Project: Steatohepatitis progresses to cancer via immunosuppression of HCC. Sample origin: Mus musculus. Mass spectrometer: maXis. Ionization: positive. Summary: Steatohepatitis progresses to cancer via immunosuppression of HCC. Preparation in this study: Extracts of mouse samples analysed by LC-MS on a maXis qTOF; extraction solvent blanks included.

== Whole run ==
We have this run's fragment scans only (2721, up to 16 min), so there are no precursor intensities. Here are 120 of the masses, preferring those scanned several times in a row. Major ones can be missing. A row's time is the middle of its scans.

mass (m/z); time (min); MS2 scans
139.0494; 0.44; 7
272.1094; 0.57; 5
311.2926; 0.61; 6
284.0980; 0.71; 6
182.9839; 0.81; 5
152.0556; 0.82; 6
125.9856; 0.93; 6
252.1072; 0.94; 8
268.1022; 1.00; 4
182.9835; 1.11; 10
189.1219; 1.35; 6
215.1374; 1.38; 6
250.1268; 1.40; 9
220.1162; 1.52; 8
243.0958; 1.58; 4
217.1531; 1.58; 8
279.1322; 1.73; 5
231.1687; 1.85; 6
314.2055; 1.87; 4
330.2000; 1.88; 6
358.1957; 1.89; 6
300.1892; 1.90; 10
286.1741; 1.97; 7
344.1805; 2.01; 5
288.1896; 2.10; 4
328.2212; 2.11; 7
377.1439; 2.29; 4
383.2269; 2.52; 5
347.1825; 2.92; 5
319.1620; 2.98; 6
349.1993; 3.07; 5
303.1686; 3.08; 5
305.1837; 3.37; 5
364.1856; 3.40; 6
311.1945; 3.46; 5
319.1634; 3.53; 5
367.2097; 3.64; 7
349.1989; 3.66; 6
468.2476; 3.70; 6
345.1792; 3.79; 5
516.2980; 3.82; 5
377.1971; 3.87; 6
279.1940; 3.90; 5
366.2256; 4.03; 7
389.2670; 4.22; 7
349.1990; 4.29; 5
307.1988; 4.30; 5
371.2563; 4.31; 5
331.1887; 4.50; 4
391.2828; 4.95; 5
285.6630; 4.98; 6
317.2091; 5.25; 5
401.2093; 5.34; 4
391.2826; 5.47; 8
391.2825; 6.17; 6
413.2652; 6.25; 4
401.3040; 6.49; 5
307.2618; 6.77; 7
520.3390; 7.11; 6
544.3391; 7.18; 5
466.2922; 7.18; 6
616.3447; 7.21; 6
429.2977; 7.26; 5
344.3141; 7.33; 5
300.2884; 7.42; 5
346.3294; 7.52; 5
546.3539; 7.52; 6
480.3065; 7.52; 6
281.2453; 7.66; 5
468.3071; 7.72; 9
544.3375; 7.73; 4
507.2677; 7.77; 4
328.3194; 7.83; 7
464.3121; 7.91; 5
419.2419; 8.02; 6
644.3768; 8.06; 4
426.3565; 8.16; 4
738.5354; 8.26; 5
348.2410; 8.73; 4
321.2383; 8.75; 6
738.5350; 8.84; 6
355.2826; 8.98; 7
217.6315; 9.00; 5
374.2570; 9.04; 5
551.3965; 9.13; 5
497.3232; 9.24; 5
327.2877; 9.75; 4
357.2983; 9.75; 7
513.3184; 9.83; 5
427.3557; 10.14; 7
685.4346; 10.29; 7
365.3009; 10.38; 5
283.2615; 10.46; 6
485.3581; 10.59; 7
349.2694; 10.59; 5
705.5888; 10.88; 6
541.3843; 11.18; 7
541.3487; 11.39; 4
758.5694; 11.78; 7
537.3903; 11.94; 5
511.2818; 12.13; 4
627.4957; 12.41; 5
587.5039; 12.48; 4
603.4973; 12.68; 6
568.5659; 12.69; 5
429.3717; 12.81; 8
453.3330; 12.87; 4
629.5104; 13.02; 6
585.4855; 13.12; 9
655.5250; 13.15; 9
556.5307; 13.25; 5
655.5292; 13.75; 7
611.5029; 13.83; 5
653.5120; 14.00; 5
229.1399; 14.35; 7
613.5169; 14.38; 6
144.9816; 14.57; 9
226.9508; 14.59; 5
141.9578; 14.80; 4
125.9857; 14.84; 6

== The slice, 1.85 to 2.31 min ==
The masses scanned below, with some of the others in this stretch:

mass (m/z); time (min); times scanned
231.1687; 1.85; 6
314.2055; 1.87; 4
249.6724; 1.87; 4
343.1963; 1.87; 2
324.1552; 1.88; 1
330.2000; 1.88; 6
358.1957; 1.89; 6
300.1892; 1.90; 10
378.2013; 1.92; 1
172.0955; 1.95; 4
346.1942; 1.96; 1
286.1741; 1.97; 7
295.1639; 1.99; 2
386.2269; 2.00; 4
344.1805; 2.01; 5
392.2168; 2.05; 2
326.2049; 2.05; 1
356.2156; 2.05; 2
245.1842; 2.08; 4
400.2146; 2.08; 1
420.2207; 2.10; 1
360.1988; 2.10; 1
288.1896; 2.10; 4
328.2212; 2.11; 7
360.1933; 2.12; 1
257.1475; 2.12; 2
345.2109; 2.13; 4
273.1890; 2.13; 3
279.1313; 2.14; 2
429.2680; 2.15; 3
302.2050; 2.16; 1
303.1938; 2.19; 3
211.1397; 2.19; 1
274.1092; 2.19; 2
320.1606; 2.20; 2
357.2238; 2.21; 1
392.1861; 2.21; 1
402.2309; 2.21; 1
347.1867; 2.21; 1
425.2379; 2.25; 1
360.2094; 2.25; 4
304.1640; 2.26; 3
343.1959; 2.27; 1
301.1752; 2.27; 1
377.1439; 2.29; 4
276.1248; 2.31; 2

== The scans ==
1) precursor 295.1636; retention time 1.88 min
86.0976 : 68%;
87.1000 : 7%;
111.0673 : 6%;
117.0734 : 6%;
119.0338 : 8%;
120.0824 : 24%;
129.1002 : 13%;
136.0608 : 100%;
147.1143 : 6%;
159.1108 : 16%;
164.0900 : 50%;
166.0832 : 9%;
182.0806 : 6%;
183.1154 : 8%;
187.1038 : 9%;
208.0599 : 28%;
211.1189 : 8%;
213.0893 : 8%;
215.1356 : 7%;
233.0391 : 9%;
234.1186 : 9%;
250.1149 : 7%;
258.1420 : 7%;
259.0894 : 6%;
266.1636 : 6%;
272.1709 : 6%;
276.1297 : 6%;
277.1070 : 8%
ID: Tentatively H-Leu-Tyr-OH, CC(C)CC(N)C(=O)NC(Cc1ccc(O)cc1)C(=O)O or a related isomer (C15H22N2O4, [M+H]+). This scan alone may not settle the call.
Assigned peaks:
  86.0976: C5H12N+
  119.0338: C4H7O4+
  129.1002: C6H13N2O+
  136.0608: C4H10NO4+
  147.1143: C11H15+
  159.1108: C7H15N2O2+
  164.0900: C6H14NO4+
  182.0806: C9H12NO3+
  183.1154: C14H15+
  208.0599: C10H10NO4+ (C5H13N lost)
  213.0893: C14H13O2+
  215.1356: C10H19N2O3+ (C5H4O lost)
Ranked candidates for C15H22N2O4 [M+H]+:
  H-Leu-Tyr-OH, CC(C)CC(N)C(=O)NC(Cc1ccc(O)cc1)C(=O)O 0.39
  Ile-Tyr, CCC(C)C(N)C(=O)NC(Cc1ccc(O)cc1)C(=O)O 0.04
  H-Tyr-Leu-OH, CC(C)CC(NC(=O)C(N)Cc1ccc(O)cc1)C(=O)O 0.03
  not listed 0.54

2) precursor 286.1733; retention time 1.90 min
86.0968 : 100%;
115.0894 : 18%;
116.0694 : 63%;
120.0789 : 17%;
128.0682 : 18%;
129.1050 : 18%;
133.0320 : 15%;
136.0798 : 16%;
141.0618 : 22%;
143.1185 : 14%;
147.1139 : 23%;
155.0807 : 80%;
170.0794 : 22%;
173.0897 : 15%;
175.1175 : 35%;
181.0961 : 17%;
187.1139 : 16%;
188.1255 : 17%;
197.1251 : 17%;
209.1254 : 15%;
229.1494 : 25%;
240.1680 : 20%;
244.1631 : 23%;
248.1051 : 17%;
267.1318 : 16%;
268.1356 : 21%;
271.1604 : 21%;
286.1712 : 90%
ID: Tentative composition C13H24N3O4+.
Assigned peaks:
  86.0968: C5H12N+
  116.0694: C5H10NO2+
  120.0789: C8H10N+
  128.0682: C6H10NO2+
  143.1185: C7H15N2O+
  147.1139: C6H15N2O2+
  155.0807: C7H11N2O2+
  170.0794: C8H12NO3+
  173.0897: C7H13N2O3+
  181.0961: C9H13N2O2+
  188.1255: C9H18NO3+ (C4H6N2O lost)
  209.1254: C11H17N2O2+ (C2H7NO2 lost)
  240.1680: C12H22N3O2+ (CH2O2 lost)
  244.1631: C11H22N3O3+ (C2H2O lost)
Ranked candidates for C13H23N3O4 [M+H]+:
  CC(C)CC(N)C(=O)NCC(=O)N1CCCC1C(=O)O 0.38
  Ile-Gly-Pro, CCC(C)C(N)C(=O)NCC(=O)N1CCCC1C(=O)O 0.05
  not listed 0.57

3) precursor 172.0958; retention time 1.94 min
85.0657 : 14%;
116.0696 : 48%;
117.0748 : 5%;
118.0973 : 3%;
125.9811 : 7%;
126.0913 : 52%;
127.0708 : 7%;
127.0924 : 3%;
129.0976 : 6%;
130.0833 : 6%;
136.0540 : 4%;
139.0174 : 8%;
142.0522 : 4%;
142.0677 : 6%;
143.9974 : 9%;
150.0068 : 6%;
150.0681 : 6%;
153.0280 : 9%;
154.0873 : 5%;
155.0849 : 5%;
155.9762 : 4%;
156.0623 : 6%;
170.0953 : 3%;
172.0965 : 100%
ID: C8H14NO3+; most likely C8H13NO3 as [M+H]+. No structure assigned.
Assigned peaks:
  85.0657: C5H9O+ (C3H5NO2 lost)
  116.0696: C5H10NO2+ (C3H4O lost)
  126.0913: C7H12NO+ (CH2O2 lost)
  154.0873: C8H12NO2+ (H2O lost)
  172.0965: C8H14NO3+ (precursor)

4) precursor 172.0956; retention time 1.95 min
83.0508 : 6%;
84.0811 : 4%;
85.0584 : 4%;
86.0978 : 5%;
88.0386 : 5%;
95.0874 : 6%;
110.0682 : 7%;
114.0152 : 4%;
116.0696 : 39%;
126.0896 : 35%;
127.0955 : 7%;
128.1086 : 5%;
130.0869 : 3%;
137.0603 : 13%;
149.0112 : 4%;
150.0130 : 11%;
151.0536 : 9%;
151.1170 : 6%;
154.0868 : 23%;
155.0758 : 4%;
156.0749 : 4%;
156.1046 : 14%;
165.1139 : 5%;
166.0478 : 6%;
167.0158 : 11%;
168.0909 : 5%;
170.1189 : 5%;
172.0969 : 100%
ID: C8H14NO3+; most likely C8H13NO3 as [M+H]+. No structure assigned.
Assigned peaks:
  84.0811: C5H10N+ (C3H4O3 lost)
  86.0978: C5H12N+ (C3H2O3 lost)
  88.0386: C3H6NO2+ (C5H8O lost)
  116.0696: C5H10NO2+ (C3H4O lost)
  126.0896: C7H12NO+ (CH2O2 lost)
  130.0869: C6H12NO2+ (C2H2O lost)
  137.0603: C8H9O2+ (H2O + NH3 lost)
  154.0868: C8H12NO2+ (H2O lost)
  172.0969: C8H14NO3+ (precursor)

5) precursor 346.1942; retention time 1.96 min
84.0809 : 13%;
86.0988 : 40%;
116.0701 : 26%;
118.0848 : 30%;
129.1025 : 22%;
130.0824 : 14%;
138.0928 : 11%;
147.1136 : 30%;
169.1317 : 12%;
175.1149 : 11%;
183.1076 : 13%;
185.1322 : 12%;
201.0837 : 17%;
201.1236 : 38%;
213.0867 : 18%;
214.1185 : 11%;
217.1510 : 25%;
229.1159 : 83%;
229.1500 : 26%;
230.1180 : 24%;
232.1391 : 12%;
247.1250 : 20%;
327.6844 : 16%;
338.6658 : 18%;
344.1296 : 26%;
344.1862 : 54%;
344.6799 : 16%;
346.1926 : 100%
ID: Tentative composition C15H28N3O6+. This scan alone may not settle the call.
Assigned peaks:
  84.0809: C5H10N+
  116.0701: C5H10NO2+
  118.0848: C5H12NO2+
  129.1025: C6H13N2O+
  147.1136: C6H15N2O2+
  169.1317: C9H17N2O+
  185.1322: C14H17+
  201.0837: C8H13N2O4+
  201.1236: C9H17N2O3+
  213.0867: C9H13N2O4+
  214.1185: C9H16N3O3+
  229.1159: C10H17N2O4+
  247.1250: C10H19N2O5+ (C5H9NO lost)
  346.1926: C15H28N3O6+ (precursor)

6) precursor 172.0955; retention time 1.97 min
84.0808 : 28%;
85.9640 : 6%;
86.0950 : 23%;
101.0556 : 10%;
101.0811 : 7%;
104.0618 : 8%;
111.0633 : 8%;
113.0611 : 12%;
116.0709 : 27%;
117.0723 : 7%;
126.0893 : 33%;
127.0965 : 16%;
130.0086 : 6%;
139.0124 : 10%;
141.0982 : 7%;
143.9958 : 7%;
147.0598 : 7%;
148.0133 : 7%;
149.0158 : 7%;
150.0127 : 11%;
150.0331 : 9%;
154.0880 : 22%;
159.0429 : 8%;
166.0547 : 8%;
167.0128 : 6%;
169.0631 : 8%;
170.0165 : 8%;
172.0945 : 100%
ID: C8H14NO3+; most likely C8H13NO3 as [M+H]+. No structure assigned.

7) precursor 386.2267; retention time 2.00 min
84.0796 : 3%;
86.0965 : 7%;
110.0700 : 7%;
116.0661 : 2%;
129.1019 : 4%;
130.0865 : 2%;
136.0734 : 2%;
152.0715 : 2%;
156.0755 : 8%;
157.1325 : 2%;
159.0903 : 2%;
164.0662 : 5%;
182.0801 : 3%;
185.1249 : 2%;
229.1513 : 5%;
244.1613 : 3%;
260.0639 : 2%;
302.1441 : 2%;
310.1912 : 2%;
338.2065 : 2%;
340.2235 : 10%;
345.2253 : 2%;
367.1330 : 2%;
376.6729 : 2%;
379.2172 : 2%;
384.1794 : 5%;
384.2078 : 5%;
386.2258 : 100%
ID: Tentative composition C18H32N3O6+. This scan alone may not settle the call.
Assigned peaks:
  84.0796: C5H10N+
  86.0965: C5H12N+
  110.0700: C5H8N3+
  129.1019: C6H13N2O+
  130.0865: C6H12NO2+
  136.0734: C8H10NO+
  152.0715: C8H10NO2+
  156.0755: C6H10N3O2+
  157.1325: C8H17N2O+
  159.0903: C10H11N2+
  164.0662: C4H10N3O4+
  182.0801: C9H12NO3+
  229.1513: C11H21N2O3+
  338.2065: C17H28N3O4+ (CH4O2 lost)
  340.2235: C17H30N3O4+ (CH2O2 lost)
  386.2258: C18H32N3O6+ (precursor)

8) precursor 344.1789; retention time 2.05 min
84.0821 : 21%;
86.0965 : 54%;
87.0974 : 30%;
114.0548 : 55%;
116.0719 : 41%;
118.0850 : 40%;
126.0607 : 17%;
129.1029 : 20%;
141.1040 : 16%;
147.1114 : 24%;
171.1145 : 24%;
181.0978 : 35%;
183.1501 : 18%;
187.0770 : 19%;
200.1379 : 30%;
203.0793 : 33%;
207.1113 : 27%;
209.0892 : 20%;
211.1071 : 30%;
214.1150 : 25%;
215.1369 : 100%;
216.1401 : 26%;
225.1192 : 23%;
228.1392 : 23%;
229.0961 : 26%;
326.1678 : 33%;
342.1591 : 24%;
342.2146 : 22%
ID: Tentative composition C15H26N3O6+. This scan alone may not settle the call.
Assigned peaks:
  84.0821: C5H10N+
  86.0965: C5H12N+
  114.0548: C5H8NO2+
  116.0719: C5H10NO2+
  118.0850: C5H12NO2+
  129.1029: C6H13N2O+
  147.1114: C6H15N2O2+
  171.1145: C13H15+
  181.0978: C9H13N2O2+
  183.1501: C10H19N2O+
  200.1379: C9H18N3O2+
  207.1113: C11H15N2O2+
  209.0892: C10H13N2O3+
  211.1071: C10H15N2O3+
  215.1369: C10H19N2O3+
  229.0961: C13H13N2O2+
  326.1678: C15H24N3O5+ (H2O lost)
Ranked candidates for C15H25N3O6 [M+H]+:
  Asp-Pro-Ile, CCC(C)C(NC(=O)C1CCCN1C(=O)C(N)CC(=O)O)C(=O)O 0.13
  Asp-Pro-Leu, CC(C)CC(NC(=O)C1CCCN1C(=O)C(N)CC(=O)O)C(=O)O 0.03
  not listed 0.84

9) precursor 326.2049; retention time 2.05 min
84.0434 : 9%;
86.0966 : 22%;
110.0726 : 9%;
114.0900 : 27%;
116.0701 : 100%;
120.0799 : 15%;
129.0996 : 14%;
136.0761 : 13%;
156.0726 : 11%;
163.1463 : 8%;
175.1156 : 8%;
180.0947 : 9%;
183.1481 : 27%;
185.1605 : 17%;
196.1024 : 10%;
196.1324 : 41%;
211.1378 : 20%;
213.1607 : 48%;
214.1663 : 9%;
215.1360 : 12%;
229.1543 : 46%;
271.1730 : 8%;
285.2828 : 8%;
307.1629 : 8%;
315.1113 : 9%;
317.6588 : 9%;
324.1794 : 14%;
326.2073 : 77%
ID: C16H28N3O4+; most likely C16H27N3O4 as [M+H]+. No structure assigned. This scan alone may not settle the call.
Assigned peaks:
  84.0434: C4H6NO+
  86.0966: C5H12N+
  114.0900: C6H12NO+
  116.0701: C5H10NO2+
  120.0799: C8H10N+
  136.0761: C8H10NO+
  163.1463: C12H19+
  183.1481: C10H19N2O+
  196.1324: C11H18NO2+
  213.1607: C11H21N2O2+
  215.1360: C10H19N2O3+
  229.1543: C11H21N2O3+ (C5H7NO lost)
  326.2073: C16H28N3O4+ (precursor)
Ranked candidates for C16H27N3O4 [M+H]+:
  Ile-Pro-Pro, CCC(C)C(N)C(=O)N1CCCC1C(=O)N1CCCC1C(=O)O 0.31
  Leu-Pro-Pro, CC(C)CC(N)C(=O)N1CCCC1C(=O)N1CCCC1C(=O)O 0.29
  not listed 0.40

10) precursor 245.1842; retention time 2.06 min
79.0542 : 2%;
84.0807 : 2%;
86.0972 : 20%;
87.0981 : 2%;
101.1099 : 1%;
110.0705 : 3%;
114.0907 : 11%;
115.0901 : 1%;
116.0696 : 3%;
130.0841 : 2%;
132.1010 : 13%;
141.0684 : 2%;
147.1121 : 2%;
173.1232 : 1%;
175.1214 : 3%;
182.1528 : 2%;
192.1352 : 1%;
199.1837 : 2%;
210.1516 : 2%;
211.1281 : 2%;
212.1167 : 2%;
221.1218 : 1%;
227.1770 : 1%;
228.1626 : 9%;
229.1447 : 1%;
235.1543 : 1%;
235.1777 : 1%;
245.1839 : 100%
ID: C12H25N2O3+; most likely C12H24N2O3 as [M+H]+. No structure assigned.
Assigned peaks:
  79.0542: C6H7+
  84.0807: C5H10N+
  86.0972: C5H12N+
  114.0907: C6H12NO+
  116.0696: C5H10NO2+
  130.0841: C6H12NO2+
  132.1010: C6H14NO2+
  147.1121: C6H15N2O2+ (C6H10O lost)
  175.1214: C11H15N2+
  182.1528: C11H20NO+ (CH5NO2 lost)
  192.1352: C12H18NO+ (2 H2O + NH3 lost)
  227.1770: C12H23N2O2+ (H2O lost)
  245.1839: C12H25N2O3+ (precursor)
Ranked candidates for C12H24N2O3 [M+H]+:
  2-(6-aminohexanoylamino)-4-methylpentanoic acid, CC(C)CC(NC(=O)CCCCCN)C(=O)O 0.21
  2-(6-aminohexanoylamino)-3-methylpentanoic acid, CCC(C)C(NC(=O)CCCCCN)C(=O)O 0.08
  N-(6-aminohexanoyl)-6-aminohexanoic acid, NCCCCCC(=O)NCCCCCC(=O)O 0.07
  not listed 0.64

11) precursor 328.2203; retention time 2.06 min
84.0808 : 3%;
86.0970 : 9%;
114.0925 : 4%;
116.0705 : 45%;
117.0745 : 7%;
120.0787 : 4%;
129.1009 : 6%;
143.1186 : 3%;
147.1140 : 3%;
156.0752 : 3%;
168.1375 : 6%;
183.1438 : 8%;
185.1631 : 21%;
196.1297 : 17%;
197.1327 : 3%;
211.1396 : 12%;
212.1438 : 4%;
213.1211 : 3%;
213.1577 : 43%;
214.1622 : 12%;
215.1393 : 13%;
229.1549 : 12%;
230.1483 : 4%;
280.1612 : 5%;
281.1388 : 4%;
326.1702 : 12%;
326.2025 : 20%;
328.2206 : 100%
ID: Tentatively Ile-Val-Pro, CCC(C)C(N)C(=O)NC(C(=O)N1CCCC1C(=O)O)C(C)C or a related isomer (C16H29N3O4, [M+H]+).
Assigned peaks:
  84.0808: C5H10N+
  86.0970: C5H12N+
  114.0925: C6H12NO+
  116.0705: C5H10NO2+
  120.0787: C8H10N+
  129.1009: C6H13N2O+
  143.1186: C7H15N2O+
  147.1140: C6H15N2O2+
  156.0752: C6H10N3O2+
  168.1375: C10H18NO+
  185.1631: C10H21N2O+
  196.1297: C6H18N3O4+
  213.1211: C10H17N2O3+
  213.1577: C11H21N2O2+
  215.1393: C10H19N2O3+
  229.1549: C11H21N2O3+ (C5H9NO lost)
  230.1483: C10H20N3O3+ (C6H10O lost)
  280.1612: C14H22N3O3+
  328.2206: C16H30N3O4+ (precursor)
Ranked candidates for C16H29N3O4 [M+H]+:
  Leu-Val-Pro, CC(C)CC(N)C(=O)NC(C(=O)N1CCCC1C(=O)O)C(C)C 0.06
  Ile-Val-Pro, CCC(C)C(N)C(=O)NC(C(=O)N1CCCC1C(=O)O)C(C)C 0.06
  not listed 0.88

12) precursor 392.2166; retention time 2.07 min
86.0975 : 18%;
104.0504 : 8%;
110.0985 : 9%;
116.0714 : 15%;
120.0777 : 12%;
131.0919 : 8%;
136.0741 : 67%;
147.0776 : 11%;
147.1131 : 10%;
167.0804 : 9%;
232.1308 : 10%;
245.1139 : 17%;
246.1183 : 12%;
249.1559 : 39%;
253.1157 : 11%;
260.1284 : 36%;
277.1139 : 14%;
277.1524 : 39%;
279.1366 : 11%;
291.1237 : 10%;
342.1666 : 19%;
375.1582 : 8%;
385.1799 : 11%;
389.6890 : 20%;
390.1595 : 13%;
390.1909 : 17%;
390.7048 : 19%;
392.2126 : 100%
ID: Tentatively Leu-Tyr-Pro, CC(C)CC(N)C(=O)NC(Cc1ccc(O)cc1)C(=O)N1CCCC1C(=O)O or a related isomer (C20H29N3O5, [M+H]+). This scan alone may not settle the call.
Assigned peaks:
  86.0975: C5H12N+
  104.0504: C7H6N+
  116.0714: C5H10NO2+
  136.0741: C8H10NO+
  147.1131: C6H15N2O2+
  167.0804: C8H11N2O2+
  253.1157: C12H17N2O4+
  260.1284: C15H18NO3+
  277.1139: C14H17N2O4+
  277.1524: C15H21N2O3+
  279.1366: C19H19O2+
  392.2126: C20H30N3O5+ (precursor)
Ranked candidates for C20H29N3O5 [M+H]+:
  Leu-Tyr-Pro, CC(C)CC(N)C(=O)NC(Cc1ccc(O)cc1)C(=O)N1CCCC1C(=O)O 0.06
  Ile-Tyr-Pro, CCC(C)C(N)C(=O)NC(Cc1ccc(O)cc1)C(=O)N1CCCC1C(=O)O 0.04
  Tyr-Ile-Pro, CCC(C)C(NC(=O)C(N)Cc1ccc(O)cc1)C(=O)N1CCCC1C(=O)O 0.03
  Tyr-Leu-Pro, CC(C)CC(NC(=O)C(N)Cc1ccc(O)cc1)C(=O)N1CCCC1C(=O)O 0.03
  NCCCCCC(=O)NC(Cc1ccc(O)cc1)C(=O)N1CCCC1C(=O)O (in silico) 0.03
  not listed 0.81

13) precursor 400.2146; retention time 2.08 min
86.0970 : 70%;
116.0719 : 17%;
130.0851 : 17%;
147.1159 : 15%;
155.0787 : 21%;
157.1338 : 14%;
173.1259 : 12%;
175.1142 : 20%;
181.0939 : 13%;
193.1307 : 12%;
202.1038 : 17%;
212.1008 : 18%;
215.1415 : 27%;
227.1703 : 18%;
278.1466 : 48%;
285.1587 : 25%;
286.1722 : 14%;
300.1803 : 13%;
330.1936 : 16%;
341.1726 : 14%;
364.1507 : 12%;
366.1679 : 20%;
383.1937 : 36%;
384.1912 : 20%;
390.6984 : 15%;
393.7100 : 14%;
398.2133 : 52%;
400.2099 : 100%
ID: Small ions: 116.0719 C5H10NO2+, 86.0970 C5H12N+. Commonly read as 86.0970 (leucine or isoleucine immonium), though other structures fit. No confident formula. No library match.

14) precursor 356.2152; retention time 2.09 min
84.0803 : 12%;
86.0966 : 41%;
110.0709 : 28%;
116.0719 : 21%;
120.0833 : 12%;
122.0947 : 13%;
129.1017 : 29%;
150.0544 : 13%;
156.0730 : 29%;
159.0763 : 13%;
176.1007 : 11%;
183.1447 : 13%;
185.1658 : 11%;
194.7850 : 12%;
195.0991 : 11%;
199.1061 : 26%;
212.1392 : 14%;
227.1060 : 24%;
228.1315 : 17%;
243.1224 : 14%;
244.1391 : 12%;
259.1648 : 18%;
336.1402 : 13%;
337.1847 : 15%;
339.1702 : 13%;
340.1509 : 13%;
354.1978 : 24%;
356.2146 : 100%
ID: Tentative composition C17H30N3O5+. This scan alone may not settle the call.
Assigned peaks:
  84.0803: C5H10N+
  86.0966: C5H12N+
  110.0709: C5H8N3+
  116.0719: C5H10NO2+
  122.0947: C8H12N+
  129.1017: C6H13N2O+
  150.0544: C8H8NO2+
  159.0763: C6H11N2O3+
  176.1007: C6H14N3O3+
  185.1658: C10H21N2O+
  199.1061: C9H15N2O3+
  212.1392: C10H18N3O2+
  227.1060: C15H15O2+
  228.1315: C10H18N3O3+
  243.1224: C12H19O5+
  259.1648: C12H23N2O4+ (C5H7NO lost)
  356.2146: C17H30N3O5+ (precursor)

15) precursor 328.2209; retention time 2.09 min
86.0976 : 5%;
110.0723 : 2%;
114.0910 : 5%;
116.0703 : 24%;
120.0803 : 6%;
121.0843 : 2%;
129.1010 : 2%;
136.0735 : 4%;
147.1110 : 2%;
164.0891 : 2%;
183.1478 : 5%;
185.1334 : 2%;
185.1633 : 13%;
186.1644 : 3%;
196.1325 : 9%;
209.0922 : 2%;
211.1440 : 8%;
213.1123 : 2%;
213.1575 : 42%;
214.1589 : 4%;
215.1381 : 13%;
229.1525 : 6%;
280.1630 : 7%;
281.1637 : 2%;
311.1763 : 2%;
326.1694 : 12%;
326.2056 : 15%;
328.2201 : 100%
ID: Tentatively Ile-Val-Pro, CCC(C)C(N)C(=O)NC(C(=O)N1CCCC1C(=O)O)C(C)C or a related isomer (C16H29N3O4, [M+H]+).
Assigned peaks:
  86.0976: C5H12N+
  114.0910: C6H12NO+
  116.0703: C5H10NO2+
  120.0803: C8H10N+
  136.0735: C8H10NO+
  147.1110: C6H15N2O2+
  164.0891: C6H14NO4+
  183.1478: C10H19N2O+
  185.1334: C14H17+
  185.1633: C10H21N2O+
  196.1325: C11H18NO2+
  211.1440: C11H19N2O2+
  213.1575: C11H21N2O2+
  215.1381: C10H19N2O3+
  229.1525: C11H21N2O3+ (C5H9NO lost)
  280.1630: C14H22N3O3+
  328.2201: C16H30N3O4+ (precursor)
Ranked candidates for C16H29N3O4 [M+H]+:
  Leu-Val-Pro, CC(C)CC(N)C(=O)NC(C(=O)N1CCCC1C(=O)O)C(C)C 0.06
  Ile-Val-Pro, CCC(C)C(N)C(=O)NC(C(=O)N1CCCC1C(=O)O)C(C)C 0.06
  not listed 0.88

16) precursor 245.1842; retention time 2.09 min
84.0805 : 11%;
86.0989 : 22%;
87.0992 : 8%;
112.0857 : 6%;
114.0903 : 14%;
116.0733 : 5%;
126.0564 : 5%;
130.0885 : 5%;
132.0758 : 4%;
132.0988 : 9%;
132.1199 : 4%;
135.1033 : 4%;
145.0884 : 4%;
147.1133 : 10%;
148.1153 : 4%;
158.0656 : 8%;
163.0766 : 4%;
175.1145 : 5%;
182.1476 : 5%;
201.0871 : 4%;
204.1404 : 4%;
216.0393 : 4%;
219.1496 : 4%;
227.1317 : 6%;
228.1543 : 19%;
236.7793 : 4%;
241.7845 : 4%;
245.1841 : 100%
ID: The ion is C12H25N2O3+. This scan alone may not settle the call.

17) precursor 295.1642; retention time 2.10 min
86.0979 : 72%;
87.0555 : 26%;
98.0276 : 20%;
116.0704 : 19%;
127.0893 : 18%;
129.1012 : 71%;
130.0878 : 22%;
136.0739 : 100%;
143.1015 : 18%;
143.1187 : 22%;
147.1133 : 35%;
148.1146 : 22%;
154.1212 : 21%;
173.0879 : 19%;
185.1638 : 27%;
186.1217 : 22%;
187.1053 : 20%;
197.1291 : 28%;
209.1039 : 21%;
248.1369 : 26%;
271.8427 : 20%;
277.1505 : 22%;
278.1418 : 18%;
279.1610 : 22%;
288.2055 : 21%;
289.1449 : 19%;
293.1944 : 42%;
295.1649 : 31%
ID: C15H23N2O4+; most likely C15H22N2O4 as [M+H]+. No structure assigned. This scan alone may not settle the call.
Assigned peaks:
  86.0979: C5H12N+
  87.0555: C3H7N2O+
  116.0704: C5H10NO2+
  129.1012: C6H13N2O+
  136.0739: C8H10NO+
  143.1187: C7H15N2O+
  147.1133: C6H15N2O2+
  154.1212: C9H16NO+
  187.1053: C8H15N2O3+
  197.1291: C10H17N2O2+ (C5H6O2 lost)
  277.1505: C15H21N2O3+ (H2O lost)
  295.1649: C15H23N2O4+ (precursor)
Ranked candidates for C15H22N2O4 [M+H]+:
  H-Tyr-Leu-OH, CC(C)CC(NC(=O)C(N)Cc1ccc(O)cc1)C(=O)O 0.04
  H-Tyr-Ile-OH, CCC(C)C(NC(=O)C(N)Cc1ccc(O)cc1)C(=O)O 0.04
  H-Leu-Tyr-OH, CC(C)CC(N)C(=O)NC(Cc1ccc(O)cc1)C(=O)O 0.04
  not listed 0.88

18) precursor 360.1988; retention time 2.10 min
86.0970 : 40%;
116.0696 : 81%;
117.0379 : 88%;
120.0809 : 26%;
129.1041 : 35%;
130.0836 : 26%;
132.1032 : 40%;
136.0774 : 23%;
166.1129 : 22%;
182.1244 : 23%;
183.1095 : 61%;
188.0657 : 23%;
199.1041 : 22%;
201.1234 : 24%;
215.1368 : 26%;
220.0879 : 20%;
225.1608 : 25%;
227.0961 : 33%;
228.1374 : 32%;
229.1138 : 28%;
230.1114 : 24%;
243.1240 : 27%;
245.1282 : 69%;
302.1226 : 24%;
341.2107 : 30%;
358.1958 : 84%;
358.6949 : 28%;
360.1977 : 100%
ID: Small ions: 116.0696 C5H10NO2+, 86.0970 C5H12N+. Commonly read as 86.0970 (leucine or isoleucine immonium), though other structures fit. No confident formula. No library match.

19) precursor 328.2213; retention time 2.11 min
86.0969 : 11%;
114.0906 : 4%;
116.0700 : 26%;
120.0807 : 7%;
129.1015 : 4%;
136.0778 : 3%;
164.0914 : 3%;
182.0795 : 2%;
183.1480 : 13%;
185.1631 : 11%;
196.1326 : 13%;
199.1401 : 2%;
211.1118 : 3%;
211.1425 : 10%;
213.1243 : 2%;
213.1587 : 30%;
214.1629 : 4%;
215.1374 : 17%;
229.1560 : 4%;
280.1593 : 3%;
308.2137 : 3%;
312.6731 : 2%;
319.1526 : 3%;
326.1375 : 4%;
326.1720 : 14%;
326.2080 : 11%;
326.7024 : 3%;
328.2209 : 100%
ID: C16H30N3O4+; most likely C16H29N3O4 as [M+H]+. No structure assigned.
Assigned peaks:
  86.0969: C5H12N+
  114.0906: C6H12NO+
  116.0700: C5H10NO2+
  120.0807: C8H10N+
  129.1015: C6H13N2O+
  164.0914: C6H14NO4+
  182.0795: C9H12NO3+
  183.1480: C10H19N2O+
  185.1631: C10H21N2O+
  196.1326: C11H18NO2+
  211.1425: C11H19N2O2+
  213.1587: C11H21N2O2+
  215.1374: C10H19N2O3+
  328.2209: C16H30N3O4+ (precursor)
Ranked candidates for C16H29N3O4 [M+H]+:
  Leu-Val-Pro, CC(C)CC(N)C(=O)NC(C(=O)N1CCCC1C(=O)O)C(C)C 0.06
  Ile-Val-Pro, CCC(C)C(N)C(=O)NC(C(=O)N1CCCC1C(=O)O)C(C)C 0.04
  Val-Leu-Pro, CC(C)CC(NC(=O)C(N)C(C)C)C(=O)N1CCCC1C(=O)O 0.03
  not listed 0.87

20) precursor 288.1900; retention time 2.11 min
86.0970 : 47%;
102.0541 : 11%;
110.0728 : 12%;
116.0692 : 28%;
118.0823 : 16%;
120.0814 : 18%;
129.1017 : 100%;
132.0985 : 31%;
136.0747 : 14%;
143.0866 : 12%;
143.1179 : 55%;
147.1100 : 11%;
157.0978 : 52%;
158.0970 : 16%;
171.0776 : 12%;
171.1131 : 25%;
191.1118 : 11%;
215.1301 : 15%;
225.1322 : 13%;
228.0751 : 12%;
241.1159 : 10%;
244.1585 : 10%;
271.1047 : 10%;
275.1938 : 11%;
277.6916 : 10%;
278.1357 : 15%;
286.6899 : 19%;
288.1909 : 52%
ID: C13H26N3O4+; most likely C13H25N3O4 as [M+H]+. No structure assigned.
Assigned peaks:
  86.0970: C5H12N+
  102.0541: C4H8NO2+
  116.0692: C5H10NO2+
  120.0814: C8H10N+
  129.1017: C6H13N2O+
  136.0747: C8H10NO+
  143.0866: C11H11+
  143.1179: C7H15N2O+
  157.0978: C7H13N2O2+
  158.0970: C11H12N+
  171.1131: C8H15N2O2+
  288.1909: C13H26N3O4+ (precursor)
Ranked candidates for C13H25N3O4 [M+H]+:
  Gly-Val-Leu, CC(C)CC(NC(=O)C(NC(=O)CN)C(C)C)C(=O)O 0.16
  Gly-Leu-Val, CC(C)CC(NC(=O)CN)C(=O)NC(C(=O)O)C(C)C 0.11
  Gly-Val-Ile, CCC(C)C(NC(=O)C(NC(=O)CN)C(C)C)C(=O)O 0.09
  Gly-Ile-Val, CCC(C)C(NC(=O)CN)C(=O)NC(C(=O)O)C(C)C 0.07
  not listed 0.57

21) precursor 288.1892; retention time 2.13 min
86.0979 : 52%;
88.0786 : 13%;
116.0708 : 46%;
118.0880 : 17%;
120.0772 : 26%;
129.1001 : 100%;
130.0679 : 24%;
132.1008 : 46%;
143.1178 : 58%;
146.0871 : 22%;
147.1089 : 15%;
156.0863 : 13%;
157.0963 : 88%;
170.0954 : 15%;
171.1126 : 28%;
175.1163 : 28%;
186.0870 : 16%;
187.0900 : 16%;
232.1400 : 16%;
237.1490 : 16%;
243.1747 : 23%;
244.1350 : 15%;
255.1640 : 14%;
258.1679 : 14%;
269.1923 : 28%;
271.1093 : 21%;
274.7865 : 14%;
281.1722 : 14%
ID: C13H26N3O4+; most likely C13H25N3O4 as [M+H]+. No structure assigned. This scan alone may not settle the call.
Assigned peaks:
  116.0708: C5H10NO2+
  120.0772: C3H10N3O2+
  129.1001: C6H13N2O+
  132.1008: C6H14NO2+
  143.1178: C7H15N2O+
  157.0963: C7H13N2O2+
  170.0954: C12H12N+
  171.1126: C8H15N2O2+
  186.0870: C7H12N3O3+
Ranked candidates for C13H25N3O4 [M+H]+:
  Ile-Gly-Val, CCC(C)C(N)C(=O)NCC(=O)NC(C(=O)O)C(C)C 0.10
  Gly-Ile-Val, CCC(C)C(NC(=O)CN)C(=O)NC(C(=O)O)C(C)C 0.06
  Gly-Leu-Val, CC(C)CC(NC(=O)CN)C(=O)NC(C(=O)O)C(C)C 0.04
  Leu-Gly-Val, CC(C)CC(N)C(=O)NCC(=O)NC(C(=O)O)C(C)C 0.04
  not listed 0.76

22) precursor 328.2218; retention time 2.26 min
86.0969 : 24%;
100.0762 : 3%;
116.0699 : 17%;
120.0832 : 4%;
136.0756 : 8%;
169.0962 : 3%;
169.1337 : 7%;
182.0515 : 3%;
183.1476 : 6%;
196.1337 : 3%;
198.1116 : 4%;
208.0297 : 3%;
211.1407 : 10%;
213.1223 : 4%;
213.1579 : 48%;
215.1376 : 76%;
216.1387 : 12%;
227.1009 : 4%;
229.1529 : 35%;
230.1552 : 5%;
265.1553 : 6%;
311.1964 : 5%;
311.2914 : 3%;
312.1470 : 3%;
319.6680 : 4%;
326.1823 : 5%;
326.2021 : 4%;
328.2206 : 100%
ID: Tentatively Ile-Pro-Val, CCC(C)C(N)C(=O)N1CCCC1C(=O)NC(C(=O)O)C(C)C or a related isomer (C16H29N3O4, [M+H]+).
Assigned peaks:
  86.0969: C5H12N+
  100.0762: C5H10NO+
  116.0699: C5H10NO2+
  136.0756: C8H10NO+
  169.1337: C9H17N2O+
  183.1476: C10H19N2O+
  196.1337: C11H18NO2+
  198.1116: C10H16NO3+
  211.1407: C11H19N2O2+
  213.1223: C10H17N2O3+
  213.1579: C11H21N2O2+
  215.1376: C10H19N2O3+
  227.1009: C10H15N2O4+
  229.1529: C11H21N2O3+ (C5H9NO lost)
  265.1553: C14H21N2O3+
  311.1964: C16H27N2O4+ (NH3 lost)
  328.2206: C16H30N3O4+ (precursor)
Ranked candidates for C16H29N3O4 [M+H]+:
  Ile-Pro-Val, CCC(C)C(N)C(=O)N1CCCC1C(=O)NC(C(=O)O)C(C)C 0.14
  Leu-Pro-Val, CC(C)CC(N)C(=O)N1CCCC1C(=O)NC(C(=O)O)C(C)C 0.06
  Leu-Val-Pro, CC(C)CC(N)C(=O)NC(C(=O)N1CCCC1C(=O)O)C(C)C 0.03
  not listed 0.77

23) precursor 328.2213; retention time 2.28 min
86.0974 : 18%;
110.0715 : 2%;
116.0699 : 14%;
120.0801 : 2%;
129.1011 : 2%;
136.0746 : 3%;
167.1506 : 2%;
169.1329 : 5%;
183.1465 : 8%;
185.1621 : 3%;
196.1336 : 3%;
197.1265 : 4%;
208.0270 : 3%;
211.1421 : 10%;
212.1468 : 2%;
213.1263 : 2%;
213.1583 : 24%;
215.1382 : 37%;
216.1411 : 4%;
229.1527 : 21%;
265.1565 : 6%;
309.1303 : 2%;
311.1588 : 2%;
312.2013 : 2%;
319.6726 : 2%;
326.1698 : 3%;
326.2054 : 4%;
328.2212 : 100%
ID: Tentatively Ile-Pro-Val, CCC(C)C(N)C(=O)N1CCCC1C(=O)NC(C(=O)O)C(C)C or a related isomer (C16H29N3O4, [M+H]+).
Assigned peaks:
  86.0974: C5H12N+
  110.0715: C5H8N3+
  116.0699: C5H10NO2+
  120.0801: C8H10N+
  129.1011: C6H13N2O+
  136.0746: C8H10NO+
  169.1329: C9H17N2O+
  183.1465: C10H19N2O+
  185.1621: C10H21N2O+
  196.1336: C11H18NO2+
  197.1265: C10H17N2O2+
  211.1421: C11H19N2O2+
  213.1263: C15H17O+
  213.1583: C11H21N2O2+
  215.1382: C10H19N2O3+
  229.1527: C11H21N2O3+ (C5H9NO lost)
  265.1565: C14H21N2O3+
  328.2212: C16H30N3O4+ (precursor)
Ranked candidates for C16H29N3O4 [M+H]+:
  Ile-Pro-Val, CCC(C)C(N)C(=O)N1CCCC1C(=O)NC(C(=O)O)C(C)C 0.14
  Leu-Pro-Val, CC(C)CC(N)C(=O)N1CCCC1C(=O)NC(C(=O)O)C(C)C 0.06
  Leu-Val-Pro, CC(C)CC(N)C(=O)NC(C(=O)N1CCCC1C(=O)O)C(C)C 0.03
  not listed 0.77

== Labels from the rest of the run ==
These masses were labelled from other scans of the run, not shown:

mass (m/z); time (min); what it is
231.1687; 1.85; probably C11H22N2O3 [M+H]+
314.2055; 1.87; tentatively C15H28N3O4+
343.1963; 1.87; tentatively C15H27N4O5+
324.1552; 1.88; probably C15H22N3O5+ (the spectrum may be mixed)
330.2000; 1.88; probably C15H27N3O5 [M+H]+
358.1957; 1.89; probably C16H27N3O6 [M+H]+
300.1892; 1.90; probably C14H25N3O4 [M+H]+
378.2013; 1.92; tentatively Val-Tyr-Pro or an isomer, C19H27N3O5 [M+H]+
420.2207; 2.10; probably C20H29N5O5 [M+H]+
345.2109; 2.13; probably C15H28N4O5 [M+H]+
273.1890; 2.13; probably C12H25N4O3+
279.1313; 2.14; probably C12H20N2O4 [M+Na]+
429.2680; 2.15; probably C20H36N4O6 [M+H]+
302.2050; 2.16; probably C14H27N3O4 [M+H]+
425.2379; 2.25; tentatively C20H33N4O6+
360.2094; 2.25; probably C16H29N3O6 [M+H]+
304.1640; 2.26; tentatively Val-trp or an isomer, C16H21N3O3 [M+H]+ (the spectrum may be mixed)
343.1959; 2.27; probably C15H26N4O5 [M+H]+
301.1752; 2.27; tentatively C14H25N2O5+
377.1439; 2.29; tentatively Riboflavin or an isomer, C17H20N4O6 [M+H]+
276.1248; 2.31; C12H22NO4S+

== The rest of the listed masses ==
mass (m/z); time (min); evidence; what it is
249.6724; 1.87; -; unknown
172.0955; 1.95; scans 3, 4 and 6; probably C8H13NO3 [M+H]+
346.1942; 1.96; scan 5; tentatively C15H28N3O6+
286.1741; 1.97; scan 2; tentatively C13H24N3O4+
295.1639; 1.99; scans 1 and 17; tentatively H-Leu-Tyr-OH or an isomer, C15H22N2O4 [M+H]+
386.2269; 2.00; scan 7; tentatively C18H32N3O6+
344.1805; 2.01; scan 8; tentatively C15H26N3O6+
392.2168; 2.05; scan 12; tentatively Leu-Tyr-Pro or an isomer, C20H29N3O5 [M+H]+
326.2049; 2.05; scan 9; probably C16H27N3O4 [M+H]+
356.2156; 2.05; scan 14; tentatively C17H30N3O5+
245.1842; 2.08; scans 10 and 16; probably C12H24N2O3 [M+H]+
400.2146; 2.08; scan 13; unknown
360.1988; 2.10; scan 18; unknown
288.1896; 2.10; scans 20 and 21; probably C13H25N3O4 [M+H]+
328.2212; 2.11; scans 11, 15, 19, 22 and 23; tentatively Ile-Val-Pro or an isomer, C16H29N3O4 [M+H]+
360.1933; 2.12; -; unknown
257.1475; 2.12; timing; probably [M+H]+ of the molecule that gives 279.1313 (C12H20N2O4)
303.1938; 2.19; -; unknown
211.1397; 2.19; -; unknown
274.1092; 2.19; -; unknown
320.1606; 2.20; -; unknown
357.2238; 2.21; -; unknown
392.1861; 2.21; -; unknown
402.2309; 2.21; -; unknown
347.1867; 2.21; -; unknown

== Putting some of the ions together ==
- At 2.14 min, 2 masses probably come from one molecule, C12H20N2O4: 279.1313 [M+Na]+ and 257.1475 [M+H]+.